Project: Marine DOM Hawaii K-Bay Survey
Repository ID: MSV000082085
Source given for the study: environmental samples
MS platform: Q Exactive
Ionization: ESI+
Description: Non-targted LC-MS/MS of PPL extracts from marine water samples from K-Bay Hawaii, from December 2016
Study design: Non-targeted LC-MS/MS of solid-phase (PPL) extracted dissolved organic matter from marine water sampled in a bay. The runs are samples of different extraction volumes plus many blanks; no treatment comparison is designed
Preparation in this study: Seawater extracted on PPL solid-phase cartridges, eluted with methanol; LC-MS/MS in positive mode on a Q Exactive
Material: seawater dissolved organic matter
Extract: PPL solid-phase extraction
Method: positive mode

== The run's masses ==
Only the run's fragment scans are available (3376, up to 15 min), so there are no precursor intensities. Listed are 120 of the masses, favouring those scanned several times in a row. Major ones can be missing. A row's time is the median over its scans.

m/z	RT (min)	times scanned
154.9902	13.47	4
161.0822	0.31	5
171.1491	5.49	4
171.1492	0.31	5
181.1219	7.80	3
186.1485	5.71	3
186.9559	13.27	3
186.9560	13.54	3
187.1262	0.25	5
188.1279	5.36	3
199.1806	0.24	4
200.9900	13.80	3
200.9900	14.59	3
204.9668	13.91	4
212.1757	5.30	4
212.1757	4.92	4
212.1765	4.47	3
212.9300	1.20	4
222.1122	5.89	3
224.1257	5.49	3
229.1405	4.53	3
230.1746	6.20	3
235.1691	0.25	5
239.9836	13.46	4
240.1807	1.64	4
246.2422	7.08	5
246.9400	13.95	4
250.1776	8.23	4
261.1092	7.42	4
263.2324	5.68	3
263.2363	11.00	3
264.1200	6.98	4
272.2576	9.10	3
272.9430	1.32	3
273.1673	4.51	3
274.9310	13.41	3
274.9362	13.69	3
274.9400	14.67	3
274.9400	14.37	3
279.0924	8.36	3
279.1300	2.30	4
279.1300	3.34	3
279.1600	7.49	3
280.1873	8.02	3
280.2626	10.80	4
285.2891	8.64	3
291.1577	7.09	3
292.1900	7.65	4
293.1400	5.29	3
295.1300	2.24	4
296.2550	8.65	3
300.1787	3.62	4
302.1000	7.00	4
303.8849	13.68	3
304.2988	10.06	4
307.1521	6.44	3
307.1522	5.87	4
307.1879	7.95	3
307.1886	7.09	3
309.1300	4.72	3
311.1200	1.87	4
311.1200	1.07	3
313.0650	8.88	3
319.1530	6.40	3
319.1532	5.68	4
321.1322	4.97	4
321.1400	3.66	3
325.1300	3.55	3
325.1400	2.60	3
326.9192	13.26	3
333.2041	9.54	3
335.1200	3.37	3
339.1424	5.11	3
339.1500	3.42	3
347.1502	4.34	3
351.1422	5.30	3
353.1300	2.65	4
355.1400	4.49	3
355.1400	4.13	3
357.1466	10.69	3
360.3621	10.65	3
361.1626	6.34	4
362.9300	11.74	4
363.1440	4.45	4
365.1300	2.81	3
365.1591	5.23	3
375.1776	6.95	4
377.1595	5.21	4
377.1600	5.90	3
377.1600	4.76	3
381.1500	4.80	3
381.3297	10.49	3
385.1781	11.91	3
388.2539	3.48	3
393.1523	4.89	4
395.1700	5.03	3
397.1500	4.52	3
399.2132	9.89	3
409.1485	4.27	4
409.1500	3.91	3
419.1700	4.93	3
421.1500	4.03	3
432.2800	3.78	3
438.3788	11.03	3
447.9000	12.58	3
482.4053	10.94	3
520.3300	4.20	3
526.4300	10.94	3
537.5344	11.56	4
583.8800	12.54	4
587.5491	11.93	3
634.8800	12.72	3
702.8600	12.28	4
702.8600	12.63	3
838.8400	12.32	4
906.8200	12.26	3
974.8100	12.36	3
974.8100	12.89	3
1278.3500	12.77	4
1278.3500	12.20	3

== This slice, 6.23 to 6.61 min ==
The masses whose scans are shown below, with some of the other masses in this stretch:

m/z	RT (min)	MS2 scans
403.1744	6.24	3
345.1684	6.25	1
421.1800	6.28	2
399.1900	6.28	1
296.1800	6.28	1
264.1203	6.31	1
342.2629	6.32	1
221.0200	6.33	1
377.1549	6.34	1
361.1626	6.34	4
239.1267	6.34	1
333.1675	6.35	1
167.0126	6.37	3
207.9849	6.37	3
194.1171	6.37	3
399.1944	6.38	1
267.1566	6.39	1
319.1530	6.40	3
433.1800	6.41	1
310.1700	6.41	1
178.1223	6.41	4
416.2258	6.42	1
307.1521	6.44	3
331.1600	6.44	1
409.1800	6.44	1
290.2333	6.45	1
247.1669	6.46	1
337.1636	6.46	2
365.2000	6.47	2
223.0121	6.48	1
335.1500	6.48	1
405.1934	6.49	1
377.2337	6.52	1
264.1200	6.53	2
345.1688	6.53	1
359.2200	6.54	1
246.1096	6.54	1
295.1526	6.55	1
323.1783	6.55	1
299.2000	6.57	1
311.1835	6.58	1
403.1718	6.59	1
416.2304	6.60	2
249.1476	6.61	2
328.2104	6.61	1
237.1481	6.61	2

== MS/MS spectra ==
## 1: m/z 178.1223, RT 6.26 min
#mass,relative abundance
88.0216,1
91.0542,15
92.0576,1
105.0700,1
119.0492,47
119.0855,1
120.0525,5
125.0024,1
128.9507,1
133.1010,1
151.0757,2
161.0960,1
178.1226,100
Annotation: Composition C11H16NO+; not identified further. (p = 1.00).
Fragment ions: m/z 91.0542 C7H7+ (C4H9NO lost) | m/z 119.0492 C8H7O+ (C3H9N lost) | m/z 178.1226 C11H16NO+ (precursor)

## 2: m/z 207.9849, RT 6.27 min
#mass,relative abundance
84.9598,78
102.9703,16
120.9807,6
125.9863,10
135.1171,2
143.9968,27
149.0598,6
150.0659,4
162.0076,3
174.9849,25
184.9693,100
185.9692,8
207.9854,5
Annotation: Likely inorganic or metal-containing ion. (p = 0.80)

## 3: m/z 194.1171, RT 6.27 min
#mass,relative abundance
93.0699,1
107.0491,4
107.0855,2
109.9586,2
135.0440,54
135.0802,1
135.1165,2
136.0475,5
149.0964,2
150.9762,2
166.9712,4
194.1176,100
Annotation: Composition C11H16NO2+; not identified further. (p = 0.99).
Fragment ions: m/z 107.0491 C7H7O+ (C4H9NO lost) | m/z 135.0440 C8H7O2+ (C3H9N lost) | m/z 194.1176 C11H16NO2+ (precursor)

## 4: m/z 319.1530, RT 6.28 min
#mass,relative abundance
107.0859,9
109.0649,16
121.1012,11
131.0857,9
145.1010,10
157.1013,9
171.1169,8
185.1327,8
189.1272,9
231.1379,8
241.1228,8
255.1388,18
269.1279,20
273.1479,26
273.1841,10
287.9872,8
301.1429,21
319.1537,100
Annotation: Composition C18H23O5+; not identified further. (p = 0.93).
Fragment ions: m/z 107.0859 C8H11+ | m/z 109.0649 C7H9O+ | m/z 121.1012 C9H13+ | m/z 131.0857 C10H11+ | m/z 145.1010 C11H13+ | m/z 157.1013 C12H13+ | m/z 171.1169 C13H15+ | m/z 185.1327 C14H17+ | m/z 189.1272 C13H17O+ | m/z 231.1379 C15H19O2+ (C3H4O3 lost) | m/z 241.1228 C16H17O2+ (C2H6O3 lost) | m/z 255.1388 C17H19O2+ (CH2O2 + H2O lost) | m/z 273.1479 C17H21O3+ (CH2O2 lost) | m/z 301.1429 C18H21O4+ (H2O lost) | m/z 319.1537 C18H23O5+ (precursor)
Ranked candidates for C18H22O5 [M+H]+: Laurycolactone A, CC1=CC(=O)C2(C)C1CC(=O)C1(C)C3C(=O)OC(C3C)C(O)C21 (7%) | 3-hydroxy-5,17-dioxo-4,5-secoestra-2,10-diene-3-oic acid, CC12CCC3C(=CC=C(O)C(=O)O)C(=O)CCC3C1CCC2=O (7%) | something else (86%)

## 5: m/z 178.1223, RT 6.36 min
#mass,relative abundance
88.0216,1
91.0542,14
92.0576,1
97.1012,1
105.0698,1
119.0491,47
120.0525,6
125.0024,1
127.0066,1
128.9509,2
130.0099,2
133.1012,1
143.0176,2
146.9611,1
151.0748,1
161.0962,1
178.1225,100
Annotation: Composition C11H16NO+; not identified further. (p = 1.00).
Fragment ions: m/z 91.0542 C7H7+ (C4H9NO lost) | m/z 119.0491 C8H7O+ (C3H9N lost) | m/z 178.1225 C11H16NO+ (precursor)

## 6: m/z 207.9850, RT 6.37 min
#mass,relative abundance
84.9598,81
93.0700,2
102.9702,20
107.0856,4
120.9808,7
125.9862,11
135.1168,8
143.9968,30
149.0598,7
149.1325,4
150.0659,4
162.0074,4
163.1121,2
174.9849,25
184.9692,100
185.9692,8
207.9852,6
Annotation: Likely inorganic or metal-containing ion. (p = 0.80)

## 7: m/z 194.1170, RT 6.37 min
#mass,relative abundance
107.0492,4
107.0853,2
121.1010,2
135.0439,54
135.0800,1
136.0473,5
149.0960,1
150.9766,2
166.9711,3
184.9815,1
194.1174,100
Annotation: Composition C11H16NO2+; not identified further. (p = 0.99).
Fragment ions: m/z 107.0492 C7H7O+ (C4H9NO lost) | m/z 135.0439 C8H7O2+ (C3H9N lost) | m/z 194.1174 C11H16NO2+ (precursor)

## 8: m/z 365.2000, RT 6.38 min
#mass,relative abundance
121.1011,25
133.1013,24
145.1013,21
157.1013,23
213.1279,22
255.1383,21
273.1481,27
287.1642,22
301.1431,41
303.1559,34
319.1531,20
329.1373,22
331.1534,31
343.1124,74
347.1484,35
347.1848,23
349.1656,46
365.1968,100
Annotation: Probably not a sample metabolite as such: calcium adduct ion, CaC16H36NO3Cl+. (p = 0.51)

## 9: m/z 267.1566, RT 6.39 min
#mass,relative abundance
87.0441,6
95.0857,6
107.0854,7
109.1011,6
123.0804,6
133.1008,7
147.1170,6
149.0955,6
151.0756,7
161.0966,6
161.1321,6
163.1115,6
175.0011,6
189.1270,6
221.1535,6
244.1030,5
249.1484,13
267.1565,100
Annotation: Tentative composition C13H24NaO4+. This spectrum alone may not be enough to confirm it. (p = 0.72).
Fragment ions: m/z 87.0441 C4H7O2+ | m/z 95.0857 C7H11+ | m/z 107.0854 C8H11+ | m/z 109.1011 C8H13+ | m/z 123.0804 C8H11O+ | m/z 133.1008 C10H13+ | m/z 147.1170 C11H15+ | m/z 149.0955 C10H13O+ | m/z 161.0966 C11H13O+ | m/z 161.1321 C12H17+ | m/z 163.1115 C11H15O+ | m/z 189.1270 C13H17O+ | m/z 267.1565 C13H24NaO4+ (precursor)
Ranked candidates for C13H24O4 [M+Na]+: Brassylic acid, O=C(O)CCCCCCCCCCCC(=O)O (23%) | CC(C)C(O)C1(C)CCC(C(=O)O)C(C)(C)O1 (3%) | something else (74%)

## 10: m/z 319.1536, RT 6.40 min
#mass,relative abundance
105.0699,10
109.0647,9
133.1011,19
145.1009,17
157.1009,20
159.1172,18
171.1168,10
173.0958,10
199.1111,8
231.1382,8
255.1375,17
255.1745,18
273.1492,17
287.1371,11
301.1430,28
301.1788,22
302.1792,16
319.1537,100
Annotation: Likely formula C18H22O5 ([M+H]+, ion C18H23O5+). (p = 0.81).
Fragment ions: m/z 105.0699 C8H9+ | m/z 109.0647 C7H9O+ | m/z 133.1011 C10H13+ | m/z 145.1009 C11H13+ | m/z 157.1009 C12H13+ | m/z 159.1172 C12H15+ | m/z 171.1168 C13H15+ | m/z 173.0958 C12H13O+ | m/z 199.1111 C14H15O+ | m/z 231.1382 C15H19O2+ (C3H4O3 lost) | m/z 255.1375 C17H19O2+ (CH2O2 + H2O lost) | m/z 273.1492 C17H21O3+ (CH2O2 lost) | m/z 301.1430 C18H21O4+ (H2O lost) | m/z 319.1537 C18H23O5+ (precursor)
Ranked candidates for C18H22O5 [M+H]+: Laurycolactone A, CC1=CC(=O)C2(C)C1CC(=O)C1(C)C3C(=O)OC(C3C)C(O)C21 (16%) | 3-hydroxy-5,17-dioxo-4,5-secoestra-2,10-diene-3-oic acid, CC12CCC3C(=CC=C(O)C(=O)O)C(=O)CCC3C1CCC2=O (11%) | CC12CCC3C(CCC45OC4C(=O)C4OC4C35O)C1CCC2=O (5%) | something else (68%)

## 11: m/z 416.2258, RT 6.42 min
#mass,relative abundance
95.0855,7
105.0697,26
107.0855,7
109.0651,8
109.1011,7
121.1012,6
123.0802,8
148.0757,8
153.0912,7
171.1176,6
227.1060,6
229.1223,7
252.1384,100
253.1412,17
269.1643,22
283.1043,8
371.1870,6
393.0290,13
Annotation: Fragments with one fitting formula: 171.1176 C13H15+, 121.1012 C9H13+, 109.1011 C8H13+, 109.0651 C7H9O+, 107.0855 C8H11+, 105.0697 C8H9+, 95.0855 C7H11+. Formula: undetermined. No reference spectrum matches.

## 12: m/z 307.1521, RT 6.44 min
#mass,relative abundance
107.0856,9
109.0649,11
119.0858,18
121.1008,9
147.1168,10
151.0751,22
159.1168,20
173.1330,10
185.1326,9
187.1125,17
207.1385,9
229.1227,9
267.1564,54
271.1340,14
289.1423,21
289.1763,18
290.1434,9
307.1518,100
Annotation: Precursor loses H2O to 289.1423. Fragments with one fitting formula: 159.1168 C12H15+, 147.1168 C11H15+, 121.1008 C9H13+, 119.0858 C9H11+, 109.0649 C7H9O+, 107.0856 C8H11+. Formula: undetermined. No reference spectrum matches.

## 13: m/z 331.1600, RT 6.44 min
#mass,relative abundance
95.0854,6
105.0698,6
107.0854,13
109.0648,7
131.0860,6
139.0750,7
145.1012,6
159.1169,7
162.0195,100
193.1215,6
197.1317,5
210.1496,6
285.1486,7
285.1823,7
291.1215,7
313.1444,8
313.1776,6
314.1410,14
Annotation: Fragments with one fitting formula: 131.0860 C10H11+, 109.0648 C7H9O+, 107.0854 C8H11+, 105.0698 C8H9+, 95.0854 C7H11+. Formula: undetermined. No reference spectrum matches.

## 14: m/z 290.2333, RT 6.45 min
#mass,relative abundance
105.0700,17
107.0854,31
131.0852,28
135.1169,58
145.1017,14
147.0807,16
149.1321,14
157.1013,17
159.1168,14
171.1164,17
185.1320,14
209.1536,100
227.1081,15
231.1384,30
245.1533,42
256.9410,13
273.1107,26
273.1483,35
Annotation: Formula: undetermined. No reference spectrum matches.

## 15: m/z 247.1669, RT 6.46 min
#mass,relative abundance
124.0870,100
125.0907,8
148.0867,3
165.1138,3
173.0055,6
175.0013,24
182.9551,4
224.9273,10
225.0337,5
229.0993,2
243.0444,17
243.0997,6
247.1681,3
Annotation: Tentative composition C12H19N6+. This scan alone may not settle the call. (p = 0.55).
Fragment ions: m/z 124.0870 C6H10N3+ | m/z 247.1681 C12H19N6+ (precursor)

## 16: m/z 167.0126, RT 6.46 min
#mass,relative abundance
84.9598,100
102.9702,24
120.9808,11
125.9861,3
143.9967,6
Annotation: Likely inorganic or metal-containing ion. (p = 0.80)

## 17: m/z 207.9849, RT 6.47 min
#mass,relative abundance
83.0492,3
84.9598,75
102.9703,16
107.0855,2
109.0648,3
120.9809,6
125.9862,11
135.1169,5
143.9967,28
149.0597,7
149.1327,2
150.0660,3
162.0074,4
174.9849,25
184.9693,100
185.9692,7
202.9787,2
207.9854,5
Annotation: Likely inorganic or metal-containing ion. (p = 0.80)

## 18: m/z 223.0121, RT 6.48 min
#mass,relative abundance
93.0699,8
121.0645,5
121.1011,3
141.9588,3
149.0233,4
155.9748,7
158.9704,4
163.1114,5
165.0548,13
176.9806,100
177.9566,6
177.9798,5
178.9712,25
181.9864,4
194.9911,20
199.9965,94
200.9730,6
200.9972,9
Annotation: Likely metal adduct ion. (p = 0.56)

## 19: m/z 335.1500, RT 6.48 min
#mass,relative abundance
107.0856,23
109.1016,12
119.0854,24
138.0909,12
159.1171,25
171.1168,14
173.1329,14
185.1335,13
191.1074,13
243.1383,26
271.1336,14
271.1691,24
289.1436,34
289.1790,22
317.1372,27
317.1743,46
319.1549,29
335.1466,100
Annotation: Precursor loses CH2O2 + H2O to 271.1336. Fragments with one fitting formula: 173.1329 C13H17+, 171.1168 C13H15+, 159.1171 C12H15+, 119.0854 C9H11+, 109.1016 C8H13+, 107.0856 C8H11+. Formula: undetermined. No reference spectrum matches.

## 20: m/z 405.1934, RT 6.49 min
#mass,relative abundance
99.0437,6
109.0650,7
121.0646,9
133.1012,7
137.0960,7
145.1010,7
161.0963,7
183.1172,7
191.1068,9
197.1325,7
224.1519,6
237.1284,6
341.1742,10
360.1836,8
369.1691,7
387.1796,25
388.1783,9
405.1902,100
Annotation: Fragments with one fitting formula: 145.1010 C11H13+, 137.0960 C9H13O+, 133.1012 C10H13+, 109.0650 C7H9O+. Formula: undetermined. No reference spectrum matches.

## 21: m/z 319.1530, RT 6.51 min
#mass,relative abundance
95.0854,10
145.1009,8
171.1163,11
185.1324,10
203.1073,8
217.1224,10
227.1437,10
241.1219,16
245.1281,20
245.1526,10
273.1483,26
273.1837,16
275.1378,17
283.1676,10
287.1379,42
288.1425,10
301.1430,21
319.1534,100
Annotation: Likely formula C18H22O5 ([M+H]+, ion C18H23O5+). (p = 0.76).
Fragment ions: m/z 95.0854 C7H11+ | m/z 145.1009 C11H13+ | m/z 171.1163 C13H15+ | m/z 185.1324 C14H17+ | m/z 203.1073 C13H15O2+ | m/z 217.1224 C14H17O2+ | m/z 227.1437 C16H19O+ (C2H4O4 lost) | m/z 241.1219 C16H17O2+ (C2H6O3 lost) | m/z 245.1526 C16H21O2+ (C2H2O3 lost) | m/z 273.1483 C17H21O3+ (CH2O2 lost) | m/z 301.1430 C18H21O4+ (H2O lost) | m/z 319.1534 C18H23O5+ (precursor)

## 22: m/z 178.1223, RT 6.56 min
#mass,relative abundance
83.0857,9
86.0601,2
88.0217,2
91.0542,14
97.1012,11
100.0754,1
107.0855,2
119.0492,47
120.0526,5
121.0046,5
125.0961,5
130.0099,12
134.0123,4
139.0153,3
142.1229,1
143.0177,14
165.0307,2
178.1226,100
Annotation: Tentative composition C11H16NO+. (p = 0.90).
Fragment ions: m/z 83.0857 C6H11+ (C5H5NO lost) | m/z 91.0542 C7H7+ (C4H9NO lost) | m/z 97.1012 C7H13+ (C4H3NO lost) | m/z 119.0492 C8H7O+ (C3H9N lost) | m/z 125.0961 C8H13O+ (C3H3N lost) | m/z 178.1226 C11H16NO+ (precursor)

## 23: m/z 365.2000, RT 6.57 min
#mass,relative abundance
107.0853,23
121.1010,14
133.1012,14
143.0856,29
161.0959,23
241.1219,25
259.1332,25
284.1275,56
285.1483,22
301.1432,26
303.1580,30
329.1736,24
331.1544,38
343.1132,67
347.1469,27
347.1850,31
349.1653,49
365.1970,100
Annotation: Fragments with one fitting formula: 143.0856 C11H11+, 133.1012 C10H13+, 121.1010 C9H13+, 107.0853 C8H11+. Formula: undetermined. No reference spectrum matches.

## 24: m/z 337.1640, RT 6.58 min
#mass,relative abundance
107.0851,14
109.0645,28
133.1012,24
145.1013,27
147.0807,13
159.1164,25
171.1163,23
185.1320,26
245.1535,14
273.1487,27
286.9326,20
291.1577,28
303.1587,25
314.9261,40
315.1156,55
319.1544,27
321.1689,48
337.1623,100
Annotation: Precursor loses H2O to 319.1544, CH2O2 + H2O to 273.1487. Fragments with one fitting formula: 171.1163 C13H15+, 159.1164 C12H15+, 145.1013 C11H13+, 133.1012 C10H13+, 107.0851 C8H11+. Formula: undetermined. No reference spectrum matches.

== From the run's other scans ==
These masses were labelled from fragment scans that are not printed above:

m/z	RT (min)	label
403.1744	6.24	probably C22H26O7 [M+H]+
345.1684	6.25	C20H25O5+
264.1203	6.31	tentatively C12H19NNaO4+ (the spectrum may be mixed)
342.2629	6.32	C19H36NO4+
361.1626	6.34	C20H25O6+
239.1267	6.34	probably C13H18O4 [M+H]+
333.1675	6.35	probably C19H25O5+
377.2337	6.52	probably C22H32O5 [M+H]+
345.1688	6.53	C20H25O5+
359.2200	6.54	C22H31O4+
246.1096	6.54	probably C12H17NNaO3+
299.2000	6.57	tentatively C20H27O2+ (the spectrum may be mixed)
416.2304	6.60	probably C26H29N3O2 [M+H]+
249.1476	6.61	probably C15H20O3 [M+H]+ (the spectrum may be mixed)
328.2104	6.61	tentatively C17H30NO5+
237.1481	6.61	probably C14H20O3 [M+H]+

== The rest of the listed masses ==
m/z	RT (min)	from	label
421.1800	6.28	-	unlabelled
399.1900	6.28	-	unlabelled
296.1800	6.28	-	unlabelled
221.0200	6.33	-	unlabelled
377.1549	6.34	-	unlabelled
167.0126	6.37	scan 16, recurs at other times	probably an inorganic or metal-containing ion (perhaps background, or a peak's tail)
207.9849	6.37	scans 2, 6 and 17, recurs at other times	probably an inorganic or metal-containing ion (perhaps background, or a peak's tail)
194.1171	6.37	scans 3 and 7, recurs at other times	C11H16NO2+ (perhaps background, or a peak's tail)
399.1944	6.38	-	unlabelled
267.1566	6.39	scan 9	tentatively C13H24NaO4+
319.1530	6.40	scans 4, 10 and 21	probably C18H22O5 [M+H]+
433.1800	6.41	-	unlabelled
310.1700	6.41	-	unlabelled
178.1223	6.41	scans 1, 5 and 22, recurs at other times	C11H16NO+ (perhaps background, or a peak's tail)
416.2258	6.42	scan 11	unlabelled
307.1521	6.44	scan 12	unlabelled
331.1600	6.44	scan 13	unlabelled
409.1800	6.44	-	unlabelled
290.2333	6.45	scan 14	unlabelled
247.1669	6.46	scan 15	tentatively C12H19N6+
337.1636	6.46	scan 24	unlabelled
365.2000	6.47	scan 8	probably a calcium adduct ion
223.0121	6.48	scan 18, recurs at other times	probably a metal adduct ion (perhaps background, or a peak's tail)
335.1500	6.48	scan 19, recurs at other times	unlabelled (perhaps background, or a peak's tail)
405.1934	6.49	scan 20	unlabelled
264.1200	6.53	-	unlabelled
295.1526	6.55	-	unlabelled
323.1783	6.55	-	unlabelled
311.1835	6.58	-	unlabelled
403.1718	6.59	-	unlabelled